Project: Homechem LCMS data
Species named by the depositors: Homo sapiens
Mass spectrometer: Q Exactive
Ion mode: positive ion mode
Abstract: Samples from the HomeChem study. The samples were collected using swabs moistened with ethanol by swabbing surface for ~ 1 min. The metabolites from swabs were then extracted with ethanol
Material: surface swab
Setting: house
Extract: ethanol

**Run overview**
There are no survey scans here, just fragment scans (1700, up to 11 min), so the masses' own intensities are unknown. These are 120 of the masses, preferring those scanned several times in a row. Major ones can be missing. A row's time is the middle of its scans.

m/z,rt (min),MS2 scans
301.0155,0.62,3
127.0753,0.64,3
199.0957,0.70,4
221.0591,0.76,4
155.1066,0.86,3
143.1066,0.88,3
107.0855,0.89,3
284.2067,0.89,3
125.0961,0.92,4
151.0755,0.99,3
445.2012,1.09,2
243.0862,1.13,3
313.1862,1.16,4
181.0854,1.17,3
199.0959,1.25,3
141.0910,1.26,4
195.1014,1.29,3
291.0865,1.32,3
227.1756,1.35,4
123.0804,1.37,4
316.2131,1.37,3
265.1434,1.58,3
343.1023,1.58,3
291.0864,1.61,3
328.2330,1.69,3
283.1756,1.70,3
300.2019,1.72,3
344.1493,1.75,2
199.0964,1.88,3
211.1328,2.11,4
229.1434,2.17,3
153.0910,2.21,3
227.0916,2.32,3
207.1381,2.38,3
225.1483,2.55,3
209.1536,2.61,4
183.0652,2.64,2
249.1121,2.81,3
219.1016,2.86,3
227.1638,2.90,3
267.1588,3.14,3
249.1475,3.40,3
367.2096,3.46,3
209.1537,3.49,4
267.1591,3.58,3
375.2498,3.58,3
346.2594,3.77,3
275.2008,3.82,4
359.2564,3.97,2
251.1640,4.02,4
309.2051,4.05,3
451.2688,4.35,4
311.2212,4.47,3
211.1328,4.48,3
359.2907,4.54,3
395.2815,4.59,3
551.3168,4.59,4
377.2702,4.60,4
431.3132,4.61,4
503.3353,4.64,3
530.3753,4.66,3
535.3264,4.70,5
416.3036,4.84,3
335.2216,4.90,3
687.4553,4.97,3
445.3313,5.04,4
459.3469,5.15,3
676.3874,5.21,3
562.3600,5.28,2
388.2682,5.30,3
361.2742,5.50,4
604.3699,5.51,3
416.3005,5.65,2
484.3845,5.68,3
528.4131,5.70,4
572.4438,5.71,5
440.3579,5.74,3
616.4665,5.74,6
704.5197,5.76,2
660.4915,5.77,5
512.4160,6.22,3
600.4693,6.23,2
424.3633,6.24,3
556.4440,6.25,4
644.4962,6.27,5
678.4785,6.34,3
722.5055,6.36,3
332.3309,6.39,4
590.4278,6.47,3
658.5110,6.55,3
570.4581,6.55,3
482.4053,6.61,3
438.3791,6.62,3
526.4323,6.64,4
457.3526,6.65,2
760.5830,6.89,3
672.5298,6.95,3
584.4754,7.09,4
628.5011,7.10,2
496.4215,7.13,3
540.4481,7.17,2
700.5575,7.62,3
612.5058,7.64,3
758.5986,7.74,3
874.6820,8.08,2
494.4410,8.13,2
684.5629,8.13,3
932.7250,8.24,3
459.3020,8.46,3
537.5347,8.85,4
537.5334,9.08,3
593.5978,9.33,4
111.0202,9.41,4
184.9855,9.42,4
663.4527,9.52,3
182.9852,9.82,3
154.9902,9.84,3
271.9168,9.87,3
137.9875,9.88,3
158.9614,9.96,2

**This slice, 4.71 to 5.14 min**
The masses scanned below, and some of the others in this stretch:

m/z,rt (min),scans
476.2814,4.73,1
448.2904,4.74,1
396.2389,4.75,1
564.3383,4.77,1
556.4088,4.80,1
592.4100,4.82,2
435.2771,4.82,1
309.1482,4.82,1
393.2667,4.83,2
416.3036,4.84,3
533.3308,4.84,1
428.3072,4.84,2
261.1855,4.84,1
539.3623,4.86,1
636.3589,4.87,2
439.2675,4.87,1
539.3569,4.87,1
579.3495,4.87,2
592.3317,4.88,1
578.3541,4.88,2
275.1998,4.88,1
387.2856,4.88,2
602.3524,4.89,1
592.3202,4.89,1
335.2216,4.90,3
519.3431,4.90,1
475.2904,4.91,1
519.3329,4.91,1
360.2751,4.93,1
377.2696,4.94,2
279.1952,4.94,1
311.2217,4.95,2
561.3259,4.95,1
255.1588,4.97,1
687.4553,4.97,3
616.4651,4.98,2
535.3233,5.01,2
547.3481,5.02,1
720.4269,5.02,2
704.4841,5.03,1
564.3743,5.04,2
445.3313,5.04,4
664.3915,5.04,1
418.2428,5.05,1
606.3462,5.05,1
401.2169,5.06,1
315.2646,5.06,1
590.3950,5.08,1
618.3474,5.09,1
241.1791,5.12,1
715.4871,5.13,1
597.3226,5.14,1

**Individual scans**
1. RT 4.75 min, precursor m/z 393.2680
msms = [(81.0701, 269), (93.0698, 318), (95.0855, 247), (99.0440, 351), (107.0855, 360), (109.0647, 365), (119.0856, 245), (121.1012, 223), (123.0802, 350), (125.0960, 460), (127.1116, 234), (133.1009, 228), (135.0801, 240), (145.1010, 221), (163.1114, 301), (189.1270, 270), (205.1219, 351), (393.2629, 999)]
By mass alone: 163.1114 C11H15O+, 145.1010 C11H13+, 135.0801 C9H11O+, 133.1009 C10H13+, 127.1116 C8H15O+, 125.0960 C8H13O+, 123.0802 C8H11O+, 121.1012 C9H13+, 119.0856 C9H11+, 109.0647 C7H9O+, 107.0855 C8H11+, 99.0440 C5H7O2+, 95.0855 C7H11+, 93.0698 C7H9+, 81.0701 C6H9+. Candidate ion formulas, none certain: C20H41O5S+ 0.11. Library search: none.

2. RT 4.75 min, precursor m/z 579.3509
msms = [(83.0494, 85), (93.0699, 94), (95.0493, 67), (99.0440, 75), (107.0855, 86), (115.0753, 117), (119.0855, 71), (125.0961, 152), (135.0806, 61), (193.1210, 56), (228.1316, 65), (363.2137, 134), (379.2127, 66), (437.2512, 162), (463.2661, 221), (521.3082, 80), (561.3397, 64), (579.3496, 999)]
Precursor loses H2O to 561.3397. By mass alone: 135.0806 C9H11O+, 125.0961 C8H13O+, 119.0855 C9H11+, 115.0753 C6H11O2+, 107.0855 C8H11+, 99.0440 C5H7O2+, 95.0493 C6H7O+, 93.0699 C7H9+, 83.0494 C5H7O+. Candidate ion formulas, none certain: C30H52NaO9+ 0.22. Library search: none.

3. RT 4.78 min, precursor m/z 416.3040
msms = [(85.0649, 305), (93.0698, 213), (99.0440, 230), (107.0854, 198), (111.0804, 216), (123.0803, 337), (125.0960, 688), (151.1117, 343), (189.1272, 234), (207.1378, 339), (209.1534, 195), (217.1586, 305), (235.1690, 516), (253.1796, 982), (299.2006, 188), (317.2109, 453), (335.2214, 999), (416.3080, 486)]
By mass alone: 151.1117 C10H15O+, 125.0960 C8H13O+, 123.0803 C8H11O+, 111.0804 C7H11O+, 107.0854 C8H11+, 99.0440 C5H7O2+, 93.0698 C7H9+, 85.0649 C5H9O+. No confident formula. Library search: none.

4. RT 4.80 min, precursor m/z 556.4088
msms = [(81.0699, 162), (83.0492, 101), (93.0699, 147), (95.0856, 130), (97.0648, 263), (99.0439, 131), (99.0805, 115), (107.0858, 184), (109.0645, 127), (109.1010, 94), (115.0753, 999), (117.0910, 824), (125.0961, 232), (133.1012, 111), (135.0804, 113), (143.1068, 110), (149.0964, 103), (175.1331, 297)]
Likely formula C27H54O10 ([M+NH4]+, ion C27H58NO10+).
Peak assignments:
  175.1331 C9H19O3+
  149.0964 C10H13O+
  143.1068 C8H15O2+
  135.0804 C9H11O+
  133.1012 C10H13+
  125.0961 C8H13O+
  117.0910 C6H13O2+
  115.0753 C6H11O2+
  109.1010 C8H13+
  109.0645 C7H9O+
  107.0858 C8H11+
  99.0805 C6H11O+
  99.0439 C5H7O2+
  97.0648 C6H9O+
  95.0856 C7H11+
  93.0699 C7H9+
  83.0492 C5H7O+
  81.0699 C6H9+

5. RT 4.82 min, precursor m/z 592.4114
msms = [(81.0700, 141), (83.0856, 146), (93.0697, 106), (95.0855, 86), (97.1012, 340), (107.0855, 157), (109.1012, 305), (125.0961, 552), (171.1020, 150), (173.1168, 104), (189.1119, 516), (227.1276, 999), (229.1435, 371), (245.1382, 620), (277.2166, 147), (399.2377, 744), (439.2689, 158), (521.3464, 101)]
By mass alone: 173.1168 C9H17O3+, 171.1020 C9H15O3+, 125.0961 C8H13O+, 109.1012 C8H13+, 107.0855 C8H11+, 97.1012 C7H13+, 95.0855 C7H11+, 93.0697 C7H9+, 83.0856 C6H11+, 81.0700 C6H9+. No confident formula. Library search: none.

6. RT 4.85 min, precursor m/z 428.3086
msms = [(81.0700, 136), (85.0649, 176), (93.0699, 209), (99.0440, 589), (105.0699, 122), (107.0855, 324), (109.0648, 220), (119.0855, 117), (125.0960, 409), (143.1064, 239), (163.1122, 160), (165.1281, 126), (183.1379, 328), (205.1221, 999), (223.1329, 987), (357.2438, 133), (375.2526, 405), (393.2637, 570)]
By mass alone: 163.1122 C11H15O+, 143.1064 C8H15O2+, 125.0960 C8H13O+, 119.0855 C9H11+, 109.0648 C7H9O+, 107.0855 C8H11+, 105.0699 C8H9+, 99.0440 C5H7O2+, 93.0699 C7H9+, 85.0649 C5H9O+, 81.0700 C6H9+. No confident formula. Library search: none.

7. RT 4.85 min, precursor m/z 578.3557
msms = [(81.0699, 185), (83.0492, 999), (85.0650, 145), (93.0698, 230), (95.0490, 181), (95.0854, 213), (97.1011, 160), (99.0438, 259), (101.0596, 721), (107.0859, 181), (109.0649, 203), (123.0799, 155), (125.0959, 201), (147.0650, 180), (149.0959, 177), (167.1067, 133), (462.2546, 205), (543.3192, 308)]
Ion formula probably C28H52NO11+.
Peak assignments:
  167.1067 C10H15O2+
  149.0959 C10H13O+
  147.0650 C6H11O4+
  125.0959 C8H13O+
  123.0799 C8H11O+
  109.0649 C7H9O+
  107.0859 C8H11+
  101.0596 C5H9O2+
  99.0438 C5H7O2+
  97.1011 C7H13+
  95.0854 C7H11+
  95.0490 C6H7O+
  93.0698 C7H9+
  85.0650 C5H9O+
  83.0492 C5H7O+
  81.0699 C6H9+

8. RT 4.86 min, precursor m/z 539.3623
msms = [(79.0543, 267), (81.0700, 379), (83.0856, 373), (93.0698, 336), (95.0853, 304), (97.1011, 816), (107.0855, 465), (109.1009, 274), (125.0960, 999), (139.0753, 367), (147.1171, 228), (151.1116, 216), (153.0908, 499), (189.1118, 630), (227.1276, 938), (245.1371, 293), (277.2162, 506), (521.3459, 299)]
By mass alone: 151.1116 C10H15O+, 147.1171 C11H15+, 125.0960 C8H13O+, 109.1009 C8H13+, 107.0855 C8H11+, 97.1011 C7H13+, 95.0853 C7H11+, 93.0698 C7H9+, 83.0856 C6H11+, 81.0700 C6H9+, 79.0543 C6H7+. Candidate ion formulas, none certain: C28H51N4O4S+ 0.26. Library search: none.

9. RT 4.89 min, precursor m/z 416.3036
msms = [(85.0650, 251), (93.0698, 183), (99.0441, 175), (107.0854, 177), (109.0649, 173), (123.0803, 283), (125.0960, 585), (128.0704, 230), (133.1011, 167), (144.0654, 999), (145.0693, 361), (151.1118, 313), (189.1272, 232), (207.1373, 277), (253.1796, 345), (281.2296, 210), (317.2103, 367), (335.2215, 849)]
By mass alone: 151.1118 C10H15O+, 144.0654 C6H10NO3+, 133.1011 C10H13+, 128.0704 C6H10NO2+, 125.0960 C8H13O+, 123.0803 C8H11O+, 109.0649 C7H9O+, 107.0854 C8H11+, 99.0441 C5H7O2+, 93.0698 C7H9+, 85.0650 C5H9O+. No confident formula. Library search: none.

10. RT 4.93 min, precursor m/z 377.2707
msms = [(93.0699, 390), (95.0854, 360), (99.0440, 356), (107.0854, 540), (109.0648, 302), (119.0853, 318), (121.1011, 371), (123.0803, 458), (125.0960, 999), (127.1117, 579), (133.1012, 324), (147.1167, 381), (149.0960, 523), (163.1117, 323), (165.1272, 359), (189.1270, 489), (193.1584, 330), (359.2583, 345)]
By mass alone: 165.1272 C11H17O+, 163.1117 C11H15O+, 149.0960 C10H13O+, 147.1167 C11H15+, 133.1012 C10H13+, 127.1117 C8H15O+, 125.0960 C8H13O+, 123.0803 C8H11O+, 121.1011 C9H13+, 119.0853 C9H11+, 109.0648 C7H9O+, 107.0854 C8H11+, 99.0440 C5H7O2+, 95.0854 C7H11+, 93.0699 C7H9+. Candidate ion formulas, none certain: C20H41O4S+ 0.12. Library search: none.

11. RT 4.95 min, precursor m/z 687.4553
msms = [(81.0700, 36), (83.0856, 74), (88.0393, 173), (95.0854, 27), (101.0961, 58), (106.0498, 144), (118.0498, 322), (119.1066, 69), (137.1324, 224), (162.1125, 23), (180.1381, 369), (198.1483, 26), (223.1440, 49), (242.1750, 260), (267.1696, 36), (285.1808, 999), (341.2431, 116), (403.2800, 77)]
Likely formula C34H62N4O10 ([M+H]+, ion C34H63N4O10+). Likely class: Carboxylic acids and derivatives.
Possible structures for C34H62N4O10 [M+H]+ (probability):
  CC1(C)CC(NC(=O)OCCCCCCOC(=O)NC2CC(C)(C)CC(C)(CNC(=O)OCCO)C2)CC(C)(CNC(=O)OCCO)C1 (in silico): 15%
  CC1(C)CC(NC(=O)OCCO)CC(C)(CNC(=O)OCCCCCCOC(=O)NCC2(C)CC(NC(=O)OCCO)CC(C)(C)C2)C1 (in silico): 3%
  not listed: 82%
Peak assignments:
  403.2800 C20H39N2O6+
  341.2431 C18H33N2O4+
  285.1808 C14H25N2O4+
  242.1750 C13H24NO3+
  223.1440 C12H19N2O2+
  180.1381 C11H18NO+
  137.1324 C10H17+
  119.1066 C6H15O2+
  118.0498 C4H8NO3+
  106.0498 C3H8NO3+
  101.0961 C6H13O+
  88.0393 C3H6NO2+
  83.0856 C6H11+

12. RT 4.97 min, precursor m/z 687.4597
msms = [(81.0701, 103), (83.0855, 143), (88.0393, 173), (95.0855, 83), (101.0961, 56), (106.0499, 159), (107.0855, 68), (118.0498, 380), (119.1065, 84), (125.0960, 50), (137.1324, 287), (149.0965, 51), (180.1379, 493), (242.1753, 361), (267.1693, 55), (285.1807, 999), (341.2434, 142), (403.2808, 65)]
By mass alone: 149.0965 C10H13O+, 137.1324 C10H17+, 119.1065 C6H15O2+, 118.0498 C4H8NO3+, 107.0855 C8H11+, 106.0499 C3H8NO3+, 101.0961 C6H13O+, 95.0855 C7H11+, 88.0393 C3H6NO2+, 83.0855 C6H11+, 81.0701 C6H9+. No confident formula. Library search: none.

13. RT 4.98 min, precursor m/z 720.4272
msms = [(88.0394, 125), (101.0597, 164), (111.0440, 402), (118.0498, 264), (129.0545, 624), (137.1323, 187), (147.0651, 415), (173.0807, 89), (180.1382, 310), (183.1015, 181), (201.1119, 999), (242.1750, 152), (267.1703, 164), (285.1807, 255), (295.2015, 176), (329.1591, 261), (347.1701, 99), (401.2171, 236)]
Ion formula probably C34H62N3O13+.
Peak assignments:
  401.2171 C20H33O8+
  347.1701 C16H27O8+
  329.1591 C16H25O7+
  295.2015 C16H27N2O3+
  285.1807 C14H25N2O4+
  267.1703 C14H23N2O3+
  242.1750 C13H24NO3+
  201.1119 C10H17O4+
  183.1015 C10H15O3+
  180.1382 C11H18NO+
  173.0807 C8H13O4+
  147.0651 C6H11O4+
  137.1323 C10H17+
  129.0545 C6H9O3+
  118.0498 C4H8NO3+
  111.0440 C6H7O2+
  101.0597 C5H9O2+
  88.0394 C3H6NO2+

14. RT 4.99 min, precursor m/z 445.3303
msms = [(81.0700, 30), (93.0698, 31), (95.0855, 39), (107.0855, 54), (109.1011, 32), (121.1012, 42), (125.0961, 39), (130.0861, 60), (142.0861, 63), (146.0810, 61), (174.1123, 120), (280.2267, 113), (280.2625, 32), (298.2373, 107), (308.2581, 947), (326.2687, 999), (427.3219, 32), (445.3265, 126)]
By mass alone: 174.1123 C8H16NO3+, 146.0810 C6H12NO3+, 142.0861 C7H12NO2+, 130.0861 C6H12NO2+, 107.0855 C8H11+. Candidate ion formulas, none certain: C22H46N4O3P+ 0.20. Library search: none.

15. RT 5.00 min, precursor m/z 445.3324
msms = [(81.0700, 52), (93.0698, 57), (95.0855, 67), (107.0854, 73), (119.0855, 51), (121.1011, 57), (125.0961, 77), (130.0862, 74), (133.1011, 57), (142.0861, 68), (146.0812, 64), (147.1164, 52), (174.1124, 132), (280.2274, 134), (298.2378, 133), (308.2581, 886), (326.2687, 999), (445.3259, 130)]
By mass alone: 174.1124 C8H16NO3+, 147.1164 C11H15+, 146.0812 C6H12NO3+, 142.0861 C7H12NO2+, 133.1011 C10H13+, 130.0862 C6H12NO2+, 125.0961 C8H13O+, 121.1011 C9H13+, 119.0855 C9H11+, 107.0854 C8H11+, 95.0855 C7H11+, 93.0698 C7H9+, 81.0700 C6H9+. No confident formula. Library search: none.

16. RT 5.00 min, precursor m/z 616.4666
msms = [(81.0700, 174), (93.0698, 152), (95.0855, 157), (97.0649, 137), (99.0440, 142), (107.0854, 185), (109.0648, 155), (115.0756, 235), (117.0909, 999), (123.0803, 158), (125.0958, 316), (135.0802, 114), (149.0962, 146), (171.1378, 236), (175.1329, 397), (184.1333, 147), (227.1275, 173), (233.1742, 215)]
Tentatively PPG (10), CC(O)COC(C)COC(C)COC(C)COC(C)COC(C)COC(C)COC(C)COC(C)COC(C)CO (C30H62O11, [M+NH4]+).
Possible structures for C30H62O11 [M+NH4]+ (probability):
  PPG (10), CC(O)COC(C)COC(C)COC(C)COC(C)COC(C)COC(C)COC(C)COC(C)COC(C)CO: 65%
  CC(O)COC(C)COC(C)COC(C)COC(C)COCC(C)OCC(C)OCC(C)OCC(C)OCC(C)O: 7%
  not listed: 28%
Peak assignments:
  233.1742 C12H25O4+
  227.1275 C12H19O4+
  184.1333 C10H18NO2+
  175.1329 C9H19O3+
  171.1378 C10H19O2+
  149.0962 C10H13O+
  135.0802 C9H11O+
  125.0958 C8H13O+
  123.0803 C8H11O+
  117.0909 C6H13O2+
  115.0756 C6H11O2+
  109.0648 C7H9O+
  107.0854 C8H11+
  99.0440 C5H7O2+
  97.0649 C6H9O+
  95.0855 C7H11+
  93.0698 C7H9+
  81.0700 C6H9+

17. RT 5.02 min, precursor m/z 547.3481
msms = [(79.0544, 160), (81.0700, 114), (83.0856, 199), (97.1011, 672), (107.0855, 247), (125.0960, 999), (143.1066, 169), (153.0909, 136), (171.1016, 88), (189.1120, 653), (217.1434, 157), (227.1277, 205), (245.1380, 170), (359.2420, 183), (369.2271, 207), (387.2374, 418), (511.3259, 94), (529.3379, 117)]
Likely formula C28H50O10 ([M+H]+, ion C28H51O10+).
Peak assignments:
  529.3379 C28H49O9+ (H2O lost)
  511.3259 C28H47O8+ (2 H2O lost)
  387.2374 C20H35O7+
  369.2271 C20H33O6+
  359.2420 C19H35O6+
  245.1380 C12H21O5+
  227.1277 C12H19O4+
  217.1434 C11H21O4+
  189.1120 C9H17O4+
  171.1016 C9H15O3+
  153.0909 C9H13O2+
  143.1066 C8H15O2+
  125.0960 C8H13O+
  107.0855 C8H11+
  97.1011 C7H13+
  83.0856 C6H11+
  81.0700 C6H9+
  79.0544 C6H7+

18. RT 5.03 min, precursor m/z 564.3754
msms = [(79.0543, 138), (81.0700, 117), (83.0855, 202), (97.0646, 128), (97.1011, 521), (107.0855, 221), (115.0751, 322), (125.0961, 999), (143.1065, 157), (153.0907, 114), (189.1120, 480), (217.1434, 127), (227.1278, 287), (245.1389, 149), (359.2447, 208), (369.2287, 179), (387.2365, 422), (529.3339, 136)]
Appears at about the same time as scan 17, and together they fit one molecule, C28H50O10, as [M+H]+ there and [M+NH4]+ here. So this ion is probably C28H54NO10+.
Peak assignments:
  387.2365 C20H35O7+
  245.1389 C12H21O5+
  227.1278 C12H19O4+
  217.1434 C11H21O4+
  189.1120 C9H17O4+
  153.0907 C9H13O2+
  143.1065 C8H15O2+
  125.0961 C8H13O+
  115.0751 C6H11O2+
  107.0855 C8H11+
  97.1011 C7H13+
  97.0646 C6H9O+
  83.0855 C6H11+
  81.0700 C6H9+
  79.0543 C6H7+

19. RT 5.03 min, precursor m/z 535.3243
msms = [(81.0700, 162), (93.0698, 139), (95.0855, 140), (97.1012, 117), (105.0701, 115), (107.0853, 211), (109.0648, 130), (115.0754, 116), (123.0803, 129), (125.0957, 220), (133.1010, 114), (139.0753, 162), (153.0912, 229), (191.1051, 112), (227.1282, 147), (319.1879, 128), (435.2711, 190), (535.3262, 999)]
Ion formula probably C28H48NaO8+. A better scan would help confirm this.
Peak assignments:
  535.3262 C28H48NaO8+ (precursor)
  435.2711 C23H40NaO6+
  319.1879 C17H28NaO4+
  227.1282 C12H19O4+
  191.1051 C10H16NaO2+
  153.0912 C9H13O2+
  139.0753 C8H11O2+
  133.1010 C10H13+
  125.0957 C8H13O+
  123.0803 C8H11O+
  115.0754 C6H11O2+
  109.0648 C7H9O+
  107.0853 C8H11+
  105.0701 C8H9+
  97.1012 C7H13+
  95.0855 C7H11+
  93.0698 C7H9+
  81.0700 C6H9+

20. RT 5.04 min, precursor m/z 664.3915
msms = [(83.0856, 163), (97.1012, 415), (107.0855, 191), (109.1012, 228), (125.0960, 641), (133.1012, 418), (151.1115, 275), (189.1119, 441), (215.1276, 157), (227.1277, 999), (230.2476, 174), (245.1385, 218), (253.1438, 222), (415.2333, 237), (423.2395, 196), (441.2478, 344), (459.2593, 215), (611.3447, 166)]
Likely formula C32H54O13 ([M+NH4]+, ion C32H58NO13+).
Peak assignments:
  611.3447 C32H51O11+ (2 H2O + NH3 lost)
  459.2593 C23H39O9+
  441.2478 C23H37O8+
  415.2333 C21H35O8+
  253.1438 C14H21O4+
  245.1385 C12H21O5+
  230.2476 C14H32NO+
  227.1277 C12H19O4+
  215.1276 C11H19O4+
  189.1119 C9H17O4+
  151.1115 C10H15O+
  133.1012 C10H13+
  125.0960 C8H13O+
  109.1012 C8H13+
  107.0855 C8H11+
  97.1012 C7H13+
  83.0856 C6H11+

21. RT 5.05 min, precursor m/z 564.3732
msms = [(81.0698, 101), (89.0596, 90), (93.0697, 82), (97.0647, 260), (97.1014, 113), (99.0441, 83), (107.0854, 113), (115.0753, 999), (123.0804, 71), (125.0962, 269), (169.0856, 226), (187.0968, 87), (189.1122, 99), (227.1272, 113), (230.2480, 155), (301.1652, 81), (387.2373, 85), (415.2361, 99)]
Comes out with scan 17, and the two masses fit one molecule, C28H50O10, as [M+H]+ there and [M+NH4]+ here. The ion is then C28H54NO10+.
Peak assignments:
  387.2373 C20H35O7+
  301.1652 C15H25O6+
  230.2480 C14H32NO+
  227.1272 C12H19O4+
  189.1122 C9H17O4+
  187.0968 C9H15O4+
  169.0856 C9H13O3+
  125.0962 C8H13O+
  123.0804 C8H11O+
  115.0753 C6H11O2+
  107.0854 C8H11+
  99.0441 C5H7O2+
  97.1014 C7H13+
  97.0647 C6H9O+
  93.0697 C7H9+
  89.0596 C4H9O2+
  81.0698 C6H9+

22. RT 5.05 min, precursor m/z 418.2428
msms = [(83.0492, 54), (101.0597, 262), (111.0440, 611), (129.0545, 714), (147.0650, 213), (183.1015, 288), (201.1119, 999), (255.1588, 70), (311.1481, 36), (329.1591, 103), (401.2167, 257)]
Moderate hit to (AA-BD)2 cylic, O=C1CCCCC(=O)OCCCCOC(=O)CCCCC(=O)OCCCCO1; C20H32O8 as [M+NH4]+. The formula is firmer than the structure.
Peak assignments:
  401.2167 C20H33O8+ (NH3 lost)
  255.1588 C14H23O4+
  201.1119 C10H17O4+
  183.1015 C10H15O3+
  147.0650 C6H11O4+
  129.0545 C6H9O3+
  111.0440 C6H7O2+
  101.0597 C5H9O2+
  83.0492 C5H7O+

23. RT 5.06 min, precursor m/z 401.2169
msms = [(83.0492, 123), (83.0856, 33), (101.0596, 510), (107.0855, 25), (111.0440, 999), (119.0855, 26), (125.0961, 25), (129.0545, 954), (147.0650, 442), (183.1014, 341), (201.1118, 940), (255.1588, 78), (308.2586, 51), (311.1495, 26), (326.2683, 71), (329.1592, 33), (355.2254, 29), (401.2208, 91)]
Elutes with scan 22, and together they fit one molecule, C20H32O8, as [M+NH4]+ there and [M+H]+ here. So this ion is probably C20H33O8+.
Peak assignments:
  401.2208 C20H33O8+ (precursor)
  255.1588 C14H23O4+
  201.1118 C10H17O4+
  183.1014 C10H15O3+
  147.0650 C6H11O4+
  129.0545 C6H9O3+
  111.0440 C6H7O2+
  101.0596 C5H9O2+
  83.0492 C5H7O+

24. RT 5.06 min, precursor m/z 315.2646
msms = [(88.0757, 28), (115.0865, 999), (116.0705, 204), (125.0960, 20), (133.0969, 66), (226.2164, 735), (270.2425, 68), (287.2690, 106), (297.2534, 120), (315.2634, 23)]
Likely formula C17H34N2O3 ([M+H]+, ion C17H35N2O3+).
Peak assignments:
  315.2634 C17H35N2O3+ (precursor)
  297.2534 C17H33N2O2+ (H2O lost)
  287.2690 C16H35N2O2+ (CO lost)
  270.2425 C16H32NO2+ (CH3NO lost)
  226.2164 C14H28NO+ (C3H7NO2 lost)
  133.0969 C5H13N2O2+
  116.0705 C5H10NO2+
  115.0865 C5H11N2O+

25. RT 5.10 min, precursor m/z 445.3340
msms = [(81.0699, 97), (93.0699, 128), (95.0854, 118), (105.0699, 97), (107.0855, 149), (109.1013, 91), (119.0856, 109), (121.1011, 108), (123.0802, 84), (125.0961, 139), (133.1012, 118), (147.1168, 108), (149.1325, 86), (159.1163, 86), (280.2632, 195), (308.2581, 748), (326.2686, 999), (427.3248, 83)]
By mass alone: 159.1163 C12H15+, 149.1325 C11H17+, 147.1168 C11H15+, 133.1012 C10H13+, 125.0961 C8H13O+, 123.0802 C8H11O+, 121.1011 C9H13+, 119.0856 C9H11+, 109.1013 C8H13+, 107.0855 C8H11+, 105.0699 C8H9+, 95.0854 C7H11+, 93.0699 C7H9+, 81.0699 C6H9+. No confident formula. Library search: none.

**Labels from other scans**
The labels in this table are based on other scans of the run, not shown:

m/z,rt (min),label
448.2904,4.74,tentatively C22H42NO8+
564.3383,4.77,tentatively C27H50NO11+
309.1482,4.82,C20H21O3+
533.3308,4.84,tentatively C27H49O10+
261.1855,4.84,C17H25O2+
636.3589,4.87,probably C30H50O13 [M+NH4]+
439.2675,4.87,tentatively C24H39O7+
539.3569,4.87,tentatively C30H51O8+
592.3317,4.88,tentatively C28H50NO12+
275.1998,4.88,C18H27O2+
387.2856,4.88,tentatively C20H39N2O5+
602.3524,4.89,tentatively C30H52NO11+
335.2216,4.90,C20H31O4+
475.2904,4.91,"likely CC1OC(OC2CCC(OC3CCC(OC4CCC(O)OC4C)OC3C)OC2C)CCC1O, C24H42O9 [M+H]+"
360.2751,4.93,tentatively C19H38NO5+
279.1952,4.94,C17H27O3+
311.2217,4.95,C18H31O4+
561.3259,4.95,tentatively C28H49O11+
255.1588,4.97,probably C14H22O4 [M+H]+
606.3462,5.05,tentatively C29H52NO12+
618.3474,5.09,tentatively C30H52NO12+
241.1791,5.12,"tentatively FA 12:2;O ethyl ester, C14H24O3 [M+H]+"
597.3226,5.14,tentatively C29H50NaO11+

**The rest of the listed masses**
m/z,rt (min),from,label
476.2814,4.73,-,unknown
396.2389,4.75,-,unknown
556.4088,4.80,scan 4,probably C27H54O10 [M+NH4]+
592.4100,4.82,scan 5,unknown
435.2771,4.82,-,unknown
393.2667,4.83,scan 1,unknown
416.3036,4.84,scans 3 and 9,unknown
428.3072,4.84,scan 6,unknown
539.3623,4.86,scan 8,unknown
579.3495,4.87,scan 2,unknown
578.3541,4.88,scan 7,tentatively C28H52NO11+
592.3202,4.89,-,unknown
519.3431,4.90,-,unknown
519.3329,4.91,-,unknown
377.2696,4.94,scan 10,unknown
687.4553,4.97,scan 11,probably C34H62N4O10 [M+H]+
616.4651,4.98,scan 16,"tentatively PPG (10), C30H62O11 [M+NH4]+, usually a lab contaminant"
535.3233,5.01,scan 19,tentatively C28H48NaO8+
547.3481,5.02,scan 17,probably C28H50O10 [M+H]+
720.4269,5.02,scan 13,tentatively C34H62N3O13+
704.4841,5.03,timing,probably [M+NH4]+ of the molecule that gives 687.4553 (C34H62N4O10)
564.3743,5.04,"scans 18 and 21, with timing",probably [M+NH4]+ of the molecule that gives 547.3481 (C28H50O10)
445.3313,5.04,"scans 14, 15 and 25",unknown
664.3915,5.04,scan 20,probably C32H54O13 [M+NH4]+
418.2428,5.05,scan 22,"tentatively (AA-BD)2 cylic or an isomer, C20H32O8 [M+NH4]+, usually a lab contaminant"
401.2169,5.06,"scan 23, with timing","probably [M+H]+ of the molecule that gives 418.2428 (tentatively (AA-BD)2 cylic or an isomer), usually a lab contaminant"
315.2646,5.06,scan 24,probably C17H34N2O3 [M+H]+
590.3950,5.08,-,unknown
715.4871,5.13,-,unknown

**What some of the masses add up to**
- At 4.97 min, 2 masses probably come from one molecule, C34H62N4O10: 687.4553 [M+H]+ and 704.4841 [M+NH4]+.
- At 5.02 min, 2 masses probably come from one molecule, C28H50O10: 547.3481 [M+H]+ and 564.3743 [M+NH4]+.
- At 5.05 min, 2 masses probably come from one molecule, tentatively (AA-BD)2 cylic or an isomer (C20H32O8), usually a lab contaminant: 418.2428 [M+NH4]+ and 401.2169 [M+H]+.